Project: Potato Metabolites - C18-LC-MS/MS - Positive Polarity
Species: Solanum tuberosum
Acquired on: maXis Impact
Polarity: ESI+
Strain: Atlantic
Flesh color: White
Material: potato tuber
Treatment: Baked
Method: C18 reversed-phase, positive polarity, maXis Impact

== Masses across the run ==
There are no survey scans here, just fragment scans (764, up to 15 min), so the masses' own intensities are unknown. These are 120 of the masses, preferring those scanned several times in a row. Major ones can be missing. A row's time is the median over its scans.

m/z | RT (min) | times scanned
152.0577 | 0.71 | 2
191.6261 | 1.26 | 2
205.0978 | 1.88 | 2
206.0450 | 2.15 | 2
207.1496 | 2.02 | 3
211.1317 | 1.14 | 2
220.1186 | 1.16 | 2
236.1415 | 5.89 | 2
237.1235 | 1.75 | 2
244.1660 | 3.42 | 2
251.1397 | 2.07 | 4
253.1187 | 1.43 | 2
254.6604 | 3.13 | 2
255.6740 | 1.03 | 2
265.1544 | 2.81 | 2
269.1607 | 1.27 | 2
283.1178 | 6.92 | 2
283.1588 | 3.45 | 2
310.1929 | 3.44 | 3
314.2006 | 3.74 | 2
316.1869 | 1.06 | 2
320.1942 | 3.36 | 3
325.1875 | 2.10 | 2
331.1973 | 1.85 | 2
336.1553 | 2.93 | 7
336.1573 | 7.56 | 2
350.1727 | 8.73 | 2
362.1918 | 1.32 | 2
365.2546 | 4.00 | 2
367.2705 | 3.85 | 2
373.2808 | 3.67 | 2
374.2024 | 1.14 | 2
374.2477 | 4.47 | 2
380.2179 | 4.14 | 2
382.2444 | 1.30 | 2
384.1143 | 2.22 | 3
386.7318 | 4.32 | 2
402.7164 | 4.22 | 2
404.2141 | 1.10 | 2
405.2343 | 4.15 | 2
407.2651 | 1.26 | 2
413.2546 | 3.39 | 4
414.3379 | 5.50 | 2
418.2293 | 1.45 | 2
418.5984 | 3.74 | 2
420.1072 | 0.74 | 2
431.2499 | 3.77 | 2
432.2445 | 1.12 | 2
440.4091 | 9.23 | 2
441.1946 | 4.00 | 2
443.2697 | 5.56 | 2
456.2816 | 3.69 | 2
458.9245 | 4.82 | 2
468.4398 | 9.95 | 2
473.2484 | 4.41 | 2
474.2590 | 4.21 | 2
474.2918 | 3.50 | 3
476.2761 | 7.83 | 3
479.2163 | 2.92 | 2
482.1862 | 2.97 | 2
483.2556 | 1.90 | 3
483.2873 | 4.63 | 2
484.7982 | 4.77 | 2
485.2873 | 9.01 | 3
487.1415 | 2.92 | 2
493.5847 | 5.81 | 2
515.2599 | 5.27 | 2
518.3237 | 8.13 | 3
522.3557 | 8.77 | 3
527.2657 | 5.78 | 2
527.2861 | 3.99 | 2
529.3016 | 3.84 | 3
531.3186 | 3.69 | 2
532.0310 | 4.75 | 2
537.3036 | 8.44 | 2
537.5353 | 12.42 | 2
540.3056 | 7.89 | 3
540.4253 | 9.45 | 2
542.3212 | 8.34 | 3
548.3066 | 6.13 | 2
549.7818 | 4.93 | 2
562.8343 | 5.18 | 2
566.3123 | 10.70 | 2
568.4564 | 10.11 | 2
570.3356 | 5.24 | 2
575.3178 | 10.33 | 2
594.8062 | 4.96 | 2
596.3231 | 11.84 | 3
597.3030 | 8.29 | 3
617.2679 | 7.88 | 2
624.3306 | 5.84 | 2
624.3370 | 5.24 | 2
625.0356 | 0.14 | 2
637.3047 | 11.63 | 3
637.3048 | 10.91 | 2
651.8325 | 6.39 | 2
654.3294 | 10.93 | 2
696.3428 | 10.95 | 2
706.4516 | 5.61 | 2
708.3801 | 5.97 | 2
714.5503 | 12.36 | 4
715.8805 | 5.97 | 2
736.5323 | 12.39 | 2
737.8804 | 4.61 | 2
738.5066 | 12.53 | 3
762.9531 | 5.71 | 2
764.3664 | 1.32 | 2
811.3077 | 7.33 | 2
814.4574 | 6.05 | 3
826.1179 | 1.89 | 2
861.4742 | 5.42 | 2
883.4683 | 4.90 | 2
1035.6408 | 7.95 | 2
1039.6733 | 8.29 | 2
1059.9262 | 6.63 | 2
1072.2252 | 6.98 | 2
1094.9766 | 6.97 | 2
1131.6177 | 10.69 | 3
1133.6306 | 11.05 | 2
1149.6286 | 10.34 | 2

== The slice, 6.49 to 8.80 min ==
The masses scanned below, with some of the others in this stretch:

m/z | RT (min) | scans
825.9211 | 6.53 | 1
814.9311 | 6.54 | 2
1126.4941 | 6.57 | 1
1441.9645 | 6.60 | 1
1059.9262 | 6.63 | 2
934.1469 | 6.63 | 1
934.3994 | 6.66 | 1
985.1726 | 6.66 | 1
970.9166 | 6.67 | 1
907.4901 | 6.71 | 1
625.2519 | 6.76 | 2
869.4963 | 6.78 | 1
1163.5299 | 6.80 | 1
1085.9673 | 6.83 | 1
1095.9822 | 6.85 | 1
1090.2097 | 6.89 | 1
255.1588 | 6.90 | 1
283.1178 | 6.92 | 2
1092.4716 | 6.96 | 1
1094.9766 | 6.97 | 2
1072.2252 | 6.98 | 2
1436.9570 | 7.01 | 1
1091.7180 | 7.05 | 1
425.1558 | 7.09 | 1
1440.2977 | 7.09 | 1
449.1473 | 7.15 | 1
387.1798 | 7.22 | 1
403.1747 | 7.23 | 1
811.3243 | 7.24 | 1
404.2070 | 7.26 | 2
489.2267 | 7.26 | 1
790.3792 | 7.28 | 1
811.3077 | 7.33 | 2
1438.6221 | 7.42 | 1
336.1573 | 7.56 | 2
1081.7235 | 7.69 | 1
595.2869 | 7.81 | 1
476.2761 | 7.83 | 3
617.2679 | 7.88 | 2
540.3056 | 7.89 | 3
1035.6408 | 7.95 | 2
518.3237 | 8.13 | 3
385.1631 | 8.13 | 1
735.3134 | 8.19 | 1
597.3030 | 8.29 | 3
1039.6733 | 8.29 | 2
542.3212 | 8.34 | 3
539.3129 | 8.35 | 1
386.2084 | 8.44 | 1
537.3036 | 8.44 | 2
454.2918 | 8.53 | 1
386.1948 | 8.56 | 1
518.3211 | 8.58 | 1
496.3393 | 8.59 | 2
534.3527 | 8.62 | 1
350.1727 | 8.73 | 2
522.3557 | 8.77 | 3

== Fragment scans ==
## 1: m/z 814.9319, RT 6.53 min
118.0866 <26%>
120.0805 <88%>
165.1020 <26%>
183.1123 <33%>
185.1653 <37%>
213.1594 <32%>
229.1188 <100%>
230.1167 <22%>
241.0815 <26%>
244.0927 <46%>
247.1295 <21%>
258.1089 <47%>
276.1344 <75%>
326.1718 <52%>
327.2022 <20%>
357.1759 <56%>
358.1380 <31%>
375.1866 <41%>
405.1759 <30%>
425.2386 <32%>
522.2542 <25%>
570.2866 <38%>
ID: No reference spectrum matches. No confident formula. Small ions: 118.0866 C5H12NO2+.

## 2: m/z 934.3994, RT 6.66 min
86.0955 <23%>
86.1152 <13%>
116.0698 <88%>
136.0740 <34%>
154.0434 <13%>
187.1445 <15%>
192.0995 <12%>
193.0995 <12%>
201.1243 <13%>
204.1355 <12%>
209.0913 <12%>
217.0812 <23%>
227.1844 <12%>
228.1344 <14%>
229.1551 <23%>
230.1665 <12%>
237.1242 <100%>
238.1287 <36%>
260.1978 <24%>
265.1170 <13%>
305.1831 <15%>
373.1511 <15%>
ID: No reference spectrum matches. No confident formula. Small ions: 116.0698 C5H10NO2+, 86.0955 C5H12N+. Often a marker: 86.0955 (leucine or isoleucine immonium); isomers are possible.

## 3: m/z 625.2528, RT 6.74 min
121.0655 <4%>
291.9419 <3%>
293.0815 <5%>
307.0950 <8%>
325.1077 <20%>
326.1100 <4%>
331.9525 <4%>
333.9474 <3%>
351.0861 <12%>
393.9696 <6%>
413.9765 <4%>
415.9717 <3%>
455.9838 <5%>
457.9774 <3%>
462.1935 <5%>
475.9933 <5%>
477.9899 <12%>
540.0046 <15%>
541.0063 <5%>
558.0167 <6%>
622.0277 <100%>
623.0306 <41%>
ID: Ion formula C36H37N2O8+; adduct and structure open. Some main peaks are unassigned, so the spectrum may be mixed.

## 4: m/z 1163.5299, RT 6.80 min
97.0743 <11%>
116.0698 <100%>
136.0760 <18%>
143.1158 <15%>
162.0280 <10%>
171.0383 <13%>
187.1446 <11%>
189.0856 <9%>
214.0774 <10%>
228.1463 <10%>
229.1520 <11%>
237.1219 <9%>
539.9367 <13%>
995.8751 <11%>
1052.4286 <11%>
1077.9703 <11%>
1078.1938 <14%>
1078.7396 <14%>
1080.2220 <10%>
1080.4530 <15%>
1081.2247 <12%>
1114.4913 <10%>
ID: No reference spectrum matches. No confident formula. Small ions: 116.0698 C5H10NO2+.

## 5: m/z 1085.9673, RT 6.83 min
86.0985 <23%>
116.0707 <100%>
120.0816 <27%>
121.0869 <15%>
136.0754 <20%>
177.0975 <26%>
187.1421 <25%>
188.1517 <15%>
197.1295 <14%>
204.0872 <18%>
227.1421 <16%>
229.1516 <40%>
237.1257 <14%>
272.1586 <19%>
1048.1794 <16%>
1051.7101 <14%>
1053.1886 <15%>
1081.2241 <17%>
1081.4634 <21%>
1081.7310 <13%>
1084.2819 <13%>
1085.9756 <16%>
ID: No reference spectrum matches. No confident formula. Small ions: 116.0707 C5H10NO2+.

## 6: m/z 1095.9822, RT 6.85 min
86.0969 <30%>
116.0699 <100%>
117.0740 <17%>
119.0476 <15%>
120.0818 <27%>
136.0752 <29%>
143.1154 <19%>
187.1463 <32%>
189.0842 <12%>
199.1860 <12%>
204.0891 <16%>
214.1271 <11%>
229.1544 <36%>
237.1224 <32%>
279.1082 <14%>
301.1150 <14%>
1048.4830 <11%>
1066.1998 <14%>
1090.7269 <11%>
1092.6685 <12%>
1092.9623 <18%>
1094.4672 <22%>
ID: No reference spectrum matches. No confident formula. Small ions: 116.0699 C5H10NO2+, 86.0969 C5H12N+. Often a marker: 86.0969 (leucine or isoleucine immonium); isomers are possible.

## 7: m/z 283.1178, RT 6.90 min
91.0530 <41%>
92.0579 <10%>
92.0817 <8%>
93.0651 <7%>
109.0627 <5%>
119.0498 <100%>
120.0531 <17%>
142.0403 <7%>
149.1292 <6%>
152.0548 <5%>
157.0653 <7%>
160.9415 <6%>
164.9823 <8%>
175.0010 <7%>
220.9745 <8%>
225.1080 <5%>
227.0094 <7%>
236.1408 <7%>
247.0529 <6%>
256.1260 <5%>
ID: C14H19O6+; most likely C14H18O6 as [M+H]+. No structure assigned. A better scan would help confirm this. (p = 0.70)

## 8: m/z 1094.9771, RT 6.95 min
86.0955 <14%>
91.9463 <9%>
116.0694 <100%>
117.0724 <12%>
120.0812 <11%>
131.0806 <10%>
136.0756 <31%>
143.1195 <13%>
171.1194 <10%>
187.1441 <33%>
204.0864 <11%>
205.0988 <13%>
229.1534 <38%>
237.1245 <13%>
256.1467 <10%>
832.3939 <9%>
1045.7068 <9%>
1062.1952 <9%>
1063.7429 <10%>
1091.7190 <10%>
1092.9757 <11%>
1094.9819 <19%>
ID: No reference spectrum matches. No confident formula. Small ions: 131.0806 C5H11N2O2+, 116.0694 C5H10NO2+, 86.0955 C5H12N+.

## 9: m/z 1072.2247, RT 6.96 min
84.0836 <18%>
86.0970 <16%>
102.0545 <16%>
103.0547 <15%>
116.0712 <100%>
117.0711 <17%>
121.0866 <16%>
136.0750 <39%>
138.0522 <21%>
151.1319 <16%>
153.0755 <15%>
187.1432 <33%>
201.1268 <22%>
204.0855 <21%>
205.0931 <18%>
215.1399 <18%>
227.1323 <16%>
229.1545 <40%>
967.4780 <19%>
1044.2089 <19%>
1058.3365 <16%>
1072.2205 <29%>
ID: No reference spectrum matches. No confident formula. Small ions: 116.0712 C5H10NO2+, 103.0547 C8H7+, 102.0545 C4H8NO2+, 86.0970 C5H12N+. Often a marker: 86.0970 (leucine or isoleucine immonium); isomers are possible.

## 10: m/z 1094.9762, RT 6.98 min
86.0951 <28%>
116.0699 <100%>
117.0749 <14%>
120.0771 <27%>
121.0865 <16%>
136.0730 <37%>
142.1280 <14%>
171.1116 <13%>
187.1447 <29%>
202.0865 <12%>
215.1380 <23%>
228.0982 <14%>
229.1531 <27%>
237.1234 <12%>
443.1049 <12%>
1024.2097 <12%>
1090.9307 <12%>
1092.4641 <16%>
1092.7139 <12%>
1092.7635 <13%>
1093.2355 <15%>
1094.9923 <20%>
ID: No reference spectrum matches. No confident formula. Small ions: 116.0699 C5H10NO2+, 86.0951 C5H12N+. Often a marker: 86.0951 (leucine or isoleucine immonium); isomers are possible.

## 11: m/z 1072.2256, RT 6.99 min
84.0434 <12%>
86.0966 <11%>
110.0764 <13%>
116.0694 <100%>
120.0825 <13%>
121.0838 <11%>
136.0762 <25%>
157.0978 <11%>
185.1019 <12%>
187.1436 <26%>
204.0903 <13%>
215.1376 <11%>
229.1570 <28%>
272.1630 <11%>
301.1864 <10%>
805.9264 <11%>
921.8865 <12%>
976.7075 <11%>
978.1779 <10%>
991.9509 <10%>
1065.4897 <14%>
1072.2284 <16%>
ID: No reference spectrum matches. No confident formula. Small ions: 116.0694 C5H10NO2+, 86.0966 C5H12N+.

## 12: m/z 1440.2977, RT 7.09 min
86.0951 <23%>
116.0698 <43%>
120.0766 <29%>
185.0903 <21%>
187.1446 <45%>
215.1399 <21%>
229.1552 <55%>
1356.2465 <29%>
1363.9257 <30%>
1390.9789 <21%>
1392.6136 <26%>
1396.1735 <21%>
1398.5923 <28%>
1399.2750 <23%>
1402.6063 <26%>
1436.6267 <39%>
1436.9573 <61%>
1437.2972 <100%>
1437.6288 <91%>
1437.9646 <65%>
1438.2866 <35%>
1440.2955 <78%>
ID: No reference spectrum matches. No confident formula. Small ions: 116.0698 C5H10NO2+, 86.0951 C5H12N+. Often a marker: 86.0951 (leucine or isoleucine immonium); isomers are possible.

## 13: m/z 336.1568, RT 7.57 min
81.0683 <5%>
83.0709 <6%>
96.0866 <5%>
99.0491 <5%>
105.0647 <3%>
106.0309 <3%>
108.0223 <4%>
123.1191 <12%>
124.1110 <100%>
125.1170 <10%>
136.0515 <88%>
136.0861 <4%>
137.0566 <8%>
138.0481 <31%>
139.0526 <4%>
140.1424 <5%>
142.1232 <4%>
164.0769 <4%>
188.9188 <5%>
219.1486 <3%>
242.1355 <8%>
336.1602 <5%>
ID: Best ion formula, uncertain: C16H22N3O5+. The call may need more than this one scan. (p = 0.53)

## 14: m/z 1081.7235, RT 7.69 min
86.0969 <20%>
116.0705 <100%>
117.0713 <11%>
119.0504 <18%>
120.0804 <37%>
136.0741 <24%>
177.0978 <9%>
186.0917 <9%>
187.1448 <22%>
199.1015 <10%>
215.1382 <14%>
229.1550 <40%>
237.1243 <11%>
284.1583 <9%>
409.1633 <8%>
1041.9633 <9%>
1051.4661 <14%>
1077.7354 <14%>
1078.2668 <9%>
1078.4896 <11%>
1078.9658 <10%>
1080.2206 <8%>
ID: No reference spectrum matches. No confident formula. Small ions: 116.0705 C5H10NO2+, 86.0969 C5H12N+. Often a marker: 86.0969 (leucine or isoleucine immonium); isomers are possible.

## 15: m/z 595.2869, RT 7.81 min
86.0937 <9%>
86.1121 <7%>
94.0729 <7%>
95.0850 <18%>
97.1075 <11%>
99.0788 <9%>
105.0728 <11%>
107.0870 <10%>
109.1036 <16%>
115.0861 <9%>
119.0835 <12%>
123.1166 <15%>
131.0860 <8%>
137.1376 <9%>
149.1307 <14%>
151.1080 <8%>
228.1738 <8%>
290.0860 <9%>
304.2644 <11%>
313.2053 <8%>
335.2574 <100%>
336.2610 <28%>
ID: A weak lead: LPI 18:3, C27H47O12P, [M+H]+. (p = 0.58)

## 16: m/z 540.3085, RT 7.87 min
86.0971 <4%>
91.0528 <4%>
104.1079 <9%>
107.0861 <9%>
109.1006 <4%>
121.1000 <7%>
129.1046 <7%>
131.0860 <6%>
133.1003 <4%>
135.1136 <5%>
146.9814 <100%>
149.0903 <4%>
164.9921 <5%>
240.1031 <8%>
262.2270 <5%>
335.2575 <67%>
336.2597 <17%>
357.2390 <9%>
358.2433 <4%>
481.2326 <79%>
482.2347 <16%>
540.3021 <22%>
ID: Assigned ions: 481.2326 C23H39NaO7P+, 240.1031 C15H14NO2+, 146.9814 C2H5NaO4P+, 131.0860 C10H11+, 107.0861 C8H11+, 104.1079 C5H14NO+. C26H48NNaO7P+; most likely C26H48NO7P as [M+Na]+. No structure assigned. (p = 0.94) Class: Glycerophospholipids.

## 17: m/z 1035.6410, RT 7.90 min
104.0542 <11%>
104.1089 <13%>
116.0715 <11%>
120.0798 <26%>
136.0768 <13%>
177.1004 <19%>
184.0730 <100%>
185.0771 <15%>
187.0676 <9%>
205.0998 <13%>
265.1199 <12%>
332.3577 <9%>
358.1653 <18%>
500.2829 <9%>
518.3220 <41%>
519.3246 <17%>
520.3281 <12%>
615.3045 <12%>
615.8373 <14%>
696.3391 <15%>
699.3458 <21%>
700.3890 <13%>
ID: Comes out with scan 16, and the two masses fit one molecule, C26H48NO7P, as [M+Na]+ there and [2M+H]+ here. A weak lead: LPC 18:3, C26H48NO7P, [2M+H]+. Another ion of the same compound would help confirm this. (p = 0.69)

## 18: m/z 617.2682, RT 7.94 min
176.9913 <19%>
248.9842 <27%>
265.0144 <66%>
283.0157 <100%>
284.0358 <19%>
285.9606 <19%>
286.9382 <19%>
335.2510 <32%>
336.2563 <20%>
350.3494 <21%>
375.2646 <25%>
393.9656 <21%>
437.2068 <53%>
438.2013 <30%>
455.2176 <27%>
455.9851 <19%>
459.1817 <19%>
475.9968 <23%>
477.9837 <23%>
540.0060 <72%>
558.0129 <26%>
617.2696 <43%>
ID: Comes out with scan 15, and the two masses fit one molecule, C27H47O12P, as [M+H]+ there and [M+Na]+ here. That would make the ion C27H47NaO12P+.

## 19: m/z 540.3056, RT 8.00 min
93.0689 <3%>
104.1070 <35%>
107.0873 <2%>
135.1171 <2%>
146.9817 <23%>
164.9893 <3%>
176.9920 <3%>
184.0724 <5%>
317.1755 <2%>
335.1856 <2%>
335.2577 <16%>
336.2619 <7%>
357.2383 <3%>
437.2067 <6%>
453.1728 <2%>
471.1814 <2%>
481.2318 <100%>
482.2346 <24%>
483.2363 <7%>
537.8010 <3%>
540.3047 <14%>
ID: Comes out with scan 17, and together they fit one molecule, C26H48NO7P, as [2M+H]+ there and [M+Na]+ here. So this ion is probably C26H48NNaO7P+.

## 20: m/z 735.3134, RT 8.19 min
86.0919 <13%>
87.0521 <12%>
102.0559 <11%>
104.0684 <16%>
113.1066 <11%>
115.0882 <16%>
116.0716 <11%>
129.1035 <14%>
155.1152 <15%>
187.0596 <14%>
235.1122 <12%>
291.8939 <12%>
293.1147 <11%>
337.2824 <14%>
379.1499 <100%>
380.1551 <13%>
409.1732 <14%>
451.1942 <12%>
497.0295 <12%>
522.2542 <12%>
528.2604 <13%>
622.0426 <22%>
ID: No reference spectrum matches. No confident formula. Small ions: 116.0716 C5H10NO2+, 113.1066 C6H13N2+, 102.0559 C4H8NO2+.

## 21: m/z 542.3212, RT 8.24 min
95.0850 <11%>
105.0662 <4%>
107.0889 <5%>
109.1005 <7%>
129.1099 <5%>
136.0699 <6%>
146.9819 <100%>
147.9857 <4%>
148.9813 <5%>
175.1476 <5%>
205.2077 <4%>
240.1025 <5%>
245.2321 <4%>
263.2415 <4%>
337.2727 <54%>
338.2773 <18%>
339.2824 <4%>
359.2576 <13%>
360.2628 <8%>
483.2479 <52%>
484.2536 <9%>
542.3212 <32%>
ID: C26H50NNaO7P+; most likely C26H50NO7P as [M+Na]+. No structure assigned. (p = 0.95) Class: Glycerophospholipids.

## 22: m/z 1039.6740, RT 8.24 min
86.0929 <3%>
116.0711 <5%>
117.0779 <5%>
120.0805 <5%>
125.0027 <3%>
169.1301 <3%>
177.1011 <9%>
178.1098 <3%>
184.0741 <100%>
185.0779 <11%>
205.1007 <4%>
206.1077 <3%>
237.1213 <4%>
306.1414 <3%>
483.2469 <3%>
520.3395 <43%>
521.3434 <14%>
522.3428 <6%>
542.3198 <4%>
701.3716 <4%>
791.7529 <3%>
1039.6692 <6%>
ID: Elutes with scan 21, and together they fit one molecule, C26H50NO7P, as [M+Na]+ there and [2M+H]+ here. So this ion is probably C52H101N2O14P2+.

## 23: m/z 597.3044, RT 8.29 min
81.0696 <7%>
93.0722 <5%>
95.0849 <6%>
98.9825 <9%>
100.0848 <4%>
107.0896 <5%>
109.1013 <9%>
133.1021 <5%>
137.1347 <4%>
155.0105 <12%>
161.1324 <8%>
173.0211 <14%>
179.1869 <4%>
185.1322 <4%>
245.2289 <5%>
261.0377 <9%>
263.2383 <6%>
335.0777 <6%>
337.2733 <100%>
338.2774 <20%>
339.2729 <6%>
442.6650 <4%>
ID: Peaks explained: 337.2733 C21H37O3+, 173.0211 C3H10O6P+, 155.0105 C3H8O5P+, 109.1013 C8H13+. A weak lead: LPI 18:2, C27H49O12P, [M+H]+. (p = 0.64)

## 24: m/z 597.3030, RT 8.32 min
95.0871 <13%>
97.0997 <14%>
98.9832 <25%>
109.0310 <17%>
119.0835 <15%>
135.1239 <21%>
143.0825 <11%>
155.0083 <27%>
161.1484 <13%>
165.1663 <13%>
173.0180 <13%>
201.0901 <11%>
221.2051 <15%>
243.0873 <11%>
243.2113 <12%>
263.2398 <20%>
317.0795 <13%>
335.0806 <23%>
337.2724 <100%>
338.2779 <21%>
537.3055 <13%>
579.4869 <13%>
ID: Peaks explained: 337.2724 C21H37O3+, 98.9832 H4O4P+, 97.0997 C7H13+. A weak lead: LPI 18:2, C27H49O12P, [M+H]+.

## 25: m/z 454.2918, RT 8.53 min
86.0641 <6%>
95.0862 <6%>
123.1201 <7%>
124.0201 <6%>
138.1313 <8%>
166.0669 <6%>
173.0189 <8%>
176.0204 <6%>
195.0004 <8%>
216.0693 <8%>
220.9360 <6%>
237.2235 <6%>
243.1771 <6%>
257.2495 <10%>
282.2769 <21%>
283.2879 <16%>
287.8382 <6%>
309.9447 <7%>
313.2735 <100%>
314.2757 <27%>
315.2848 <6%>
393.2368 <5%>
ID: Level 3: LPE 16:0 | C21H44NO7P | [M+H]+.

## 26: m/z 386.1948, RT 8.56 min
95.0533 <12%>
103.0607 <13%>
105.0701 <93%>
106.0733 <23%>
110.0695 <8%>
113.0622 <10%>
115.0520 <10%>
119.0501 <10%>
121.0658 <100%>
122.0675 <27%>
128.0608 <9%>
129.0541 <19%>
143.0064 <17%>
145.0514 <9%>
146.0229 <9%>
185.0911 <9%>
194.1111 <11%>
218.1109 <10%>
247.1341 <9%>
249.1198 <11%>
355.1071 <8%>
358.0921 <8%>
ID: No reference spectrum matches. No confident formula. Small ions: 121.0658 C8H9O+, 105.0701 C8H9+.

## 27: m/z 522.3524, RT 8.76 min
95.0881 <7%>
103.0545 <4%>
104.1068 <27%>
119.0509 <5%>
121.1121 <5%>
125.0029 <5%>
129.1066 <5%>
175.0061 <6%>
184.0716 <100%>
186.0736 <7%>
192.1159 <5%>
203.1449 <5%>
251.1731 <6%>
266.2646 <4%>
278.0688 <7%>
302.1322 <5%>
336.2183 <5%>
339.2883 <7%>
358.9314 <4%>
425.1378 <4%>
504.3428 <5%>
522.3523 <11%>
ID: Assigned product ions: 339.2883 C21H39O3+, 184.0716 C5H15NO4P+, 104.1068 C5H14NO+. Best ion formula, uncertain: C26H53NO7P+. (p = 0.74) Class: Glycerophospholipids.

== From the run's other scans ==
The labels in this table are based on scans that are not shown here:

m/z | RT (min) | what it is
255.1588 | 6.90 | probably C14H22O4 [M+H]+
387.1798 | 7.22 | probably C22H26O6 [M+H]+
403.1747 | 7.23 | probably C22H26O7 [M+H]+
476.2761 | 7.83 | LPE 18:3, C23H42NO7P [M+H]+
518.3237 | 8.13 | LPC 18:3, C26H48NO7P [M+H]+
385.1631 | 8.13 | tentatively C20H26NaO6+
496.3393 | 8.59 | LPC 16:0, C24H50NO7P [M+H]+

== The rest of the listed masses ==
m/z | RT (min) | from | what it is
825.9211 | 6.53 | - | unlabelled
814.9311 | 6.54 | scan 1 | unlabelled
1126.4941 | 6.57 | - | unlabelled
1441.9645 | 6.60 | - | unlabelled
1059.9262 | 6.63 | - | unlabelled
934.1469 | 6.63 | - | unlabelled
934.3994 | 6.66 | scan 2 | unlabelled
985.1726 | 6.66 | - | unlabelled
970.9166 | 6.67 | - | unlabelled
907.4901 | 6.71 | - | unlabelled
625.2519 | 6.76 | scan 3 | probably C36H37N2O8+ (the spectrum may be mixed)
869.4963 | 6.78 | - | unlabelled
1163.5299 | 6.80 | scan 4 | unlabelled
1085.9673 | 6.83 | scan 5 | unlabelled
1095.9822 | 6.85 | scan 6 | unlabelled
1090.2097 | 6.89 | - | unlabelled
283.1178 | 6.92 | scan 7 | probably C14H18O6 [M+H]+
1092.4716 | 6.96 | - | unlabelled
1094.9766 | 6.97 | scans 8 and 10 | unlabelled
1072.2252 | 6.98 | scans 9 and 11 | unlabelled
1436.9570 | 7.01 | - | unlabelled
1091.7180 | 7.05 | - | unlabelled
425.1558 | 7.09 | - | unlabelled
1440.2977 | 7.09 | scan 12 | unlabelled
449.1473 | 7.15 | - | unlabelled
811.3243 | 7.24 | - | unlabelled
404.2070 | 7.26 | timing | probably [M+NH4]+ of the molecule that gives 387.1798 (C22H26O6)
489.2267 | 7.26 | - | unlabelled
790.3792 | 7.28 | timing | probably [2M+NH4]+ of the molecule that gives 387.1798 (C22H26O6)
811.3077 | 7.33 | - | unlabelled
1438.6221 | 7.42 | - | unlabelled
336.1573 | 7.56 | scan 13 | tentatively C16H22N3O5+
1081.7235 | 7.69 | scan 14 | unlabelled
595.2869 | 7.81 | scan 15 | tentatively LPI 18:3, C27H47O12P [M+H]+
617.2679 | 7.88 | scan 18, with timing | probably [M+Na]+ of the molecule that gives 595.2869 (tentatively LPI 18:3)
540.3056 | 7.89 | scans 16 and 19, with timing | probably [M+Na]+ of the molecule that gives 1035.6408 (tentatively LPC 18:3)
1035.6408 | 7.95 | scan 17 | tentatively LPC 18:3, C26H48NO7P [2M+H]+
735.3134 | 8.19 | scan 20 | unlabelled
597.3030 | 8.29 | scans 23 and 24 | tentatively LPI 18:2, C27H49O12P [M+H]+
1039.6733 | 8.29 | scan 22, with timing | probably [2M+H]+ of the molecule that gives 542.3212 (C26H50NO7P)
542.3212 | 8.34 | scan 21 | probably C26H50NO7P [M+Na]+
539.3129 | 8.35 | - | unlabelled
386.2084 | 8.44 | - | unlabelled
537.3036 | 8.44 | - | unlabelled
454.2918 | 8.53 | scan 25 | LPE 16:0, C21H44NO7P [M+H]+
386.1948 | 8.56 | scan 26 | unlabelled
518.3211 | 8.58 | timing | probably [M+Na]+ of the molecule that gives 496.3393 (LPC 16:0)
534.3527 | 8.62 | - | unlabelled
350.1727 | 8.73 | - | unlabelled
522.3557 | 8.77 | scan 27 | tentatively C26H53NO7P+

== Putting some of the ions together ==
- At 7.22 min, 3 masses probably come from one molecule, C22H26O6: 387.1798 [M+H]+, 404.2070 [M+NH4]+ and 790.3792 [2M+NH4]+.
- At 7.81 min, 2 masses probably come from one molecule, tentatively LPI 18:3 (C27H47O12P): 595.2869 [M+H]+ and 617.2679 [M+Na]+.
- At 7.95 min, 2 masses probably come from one molecule, tentatively LPC 18:3 (C26H48NO7P): 1035.6408 [2M+H]+ and 540.3056 [M+Na]+.
- At 8.34 min, 2 masses probably come from one molecule, C26H50NO7P: 542.3212 [M+Na]+ and 1039.6733 [2M+H]+.
- At 8.59 min, 2 masses probably come from one molecule, LPC 16:0 (C24H50NO7P): 496.3393 [M+H]+ and 518.3211 [M+Na]+.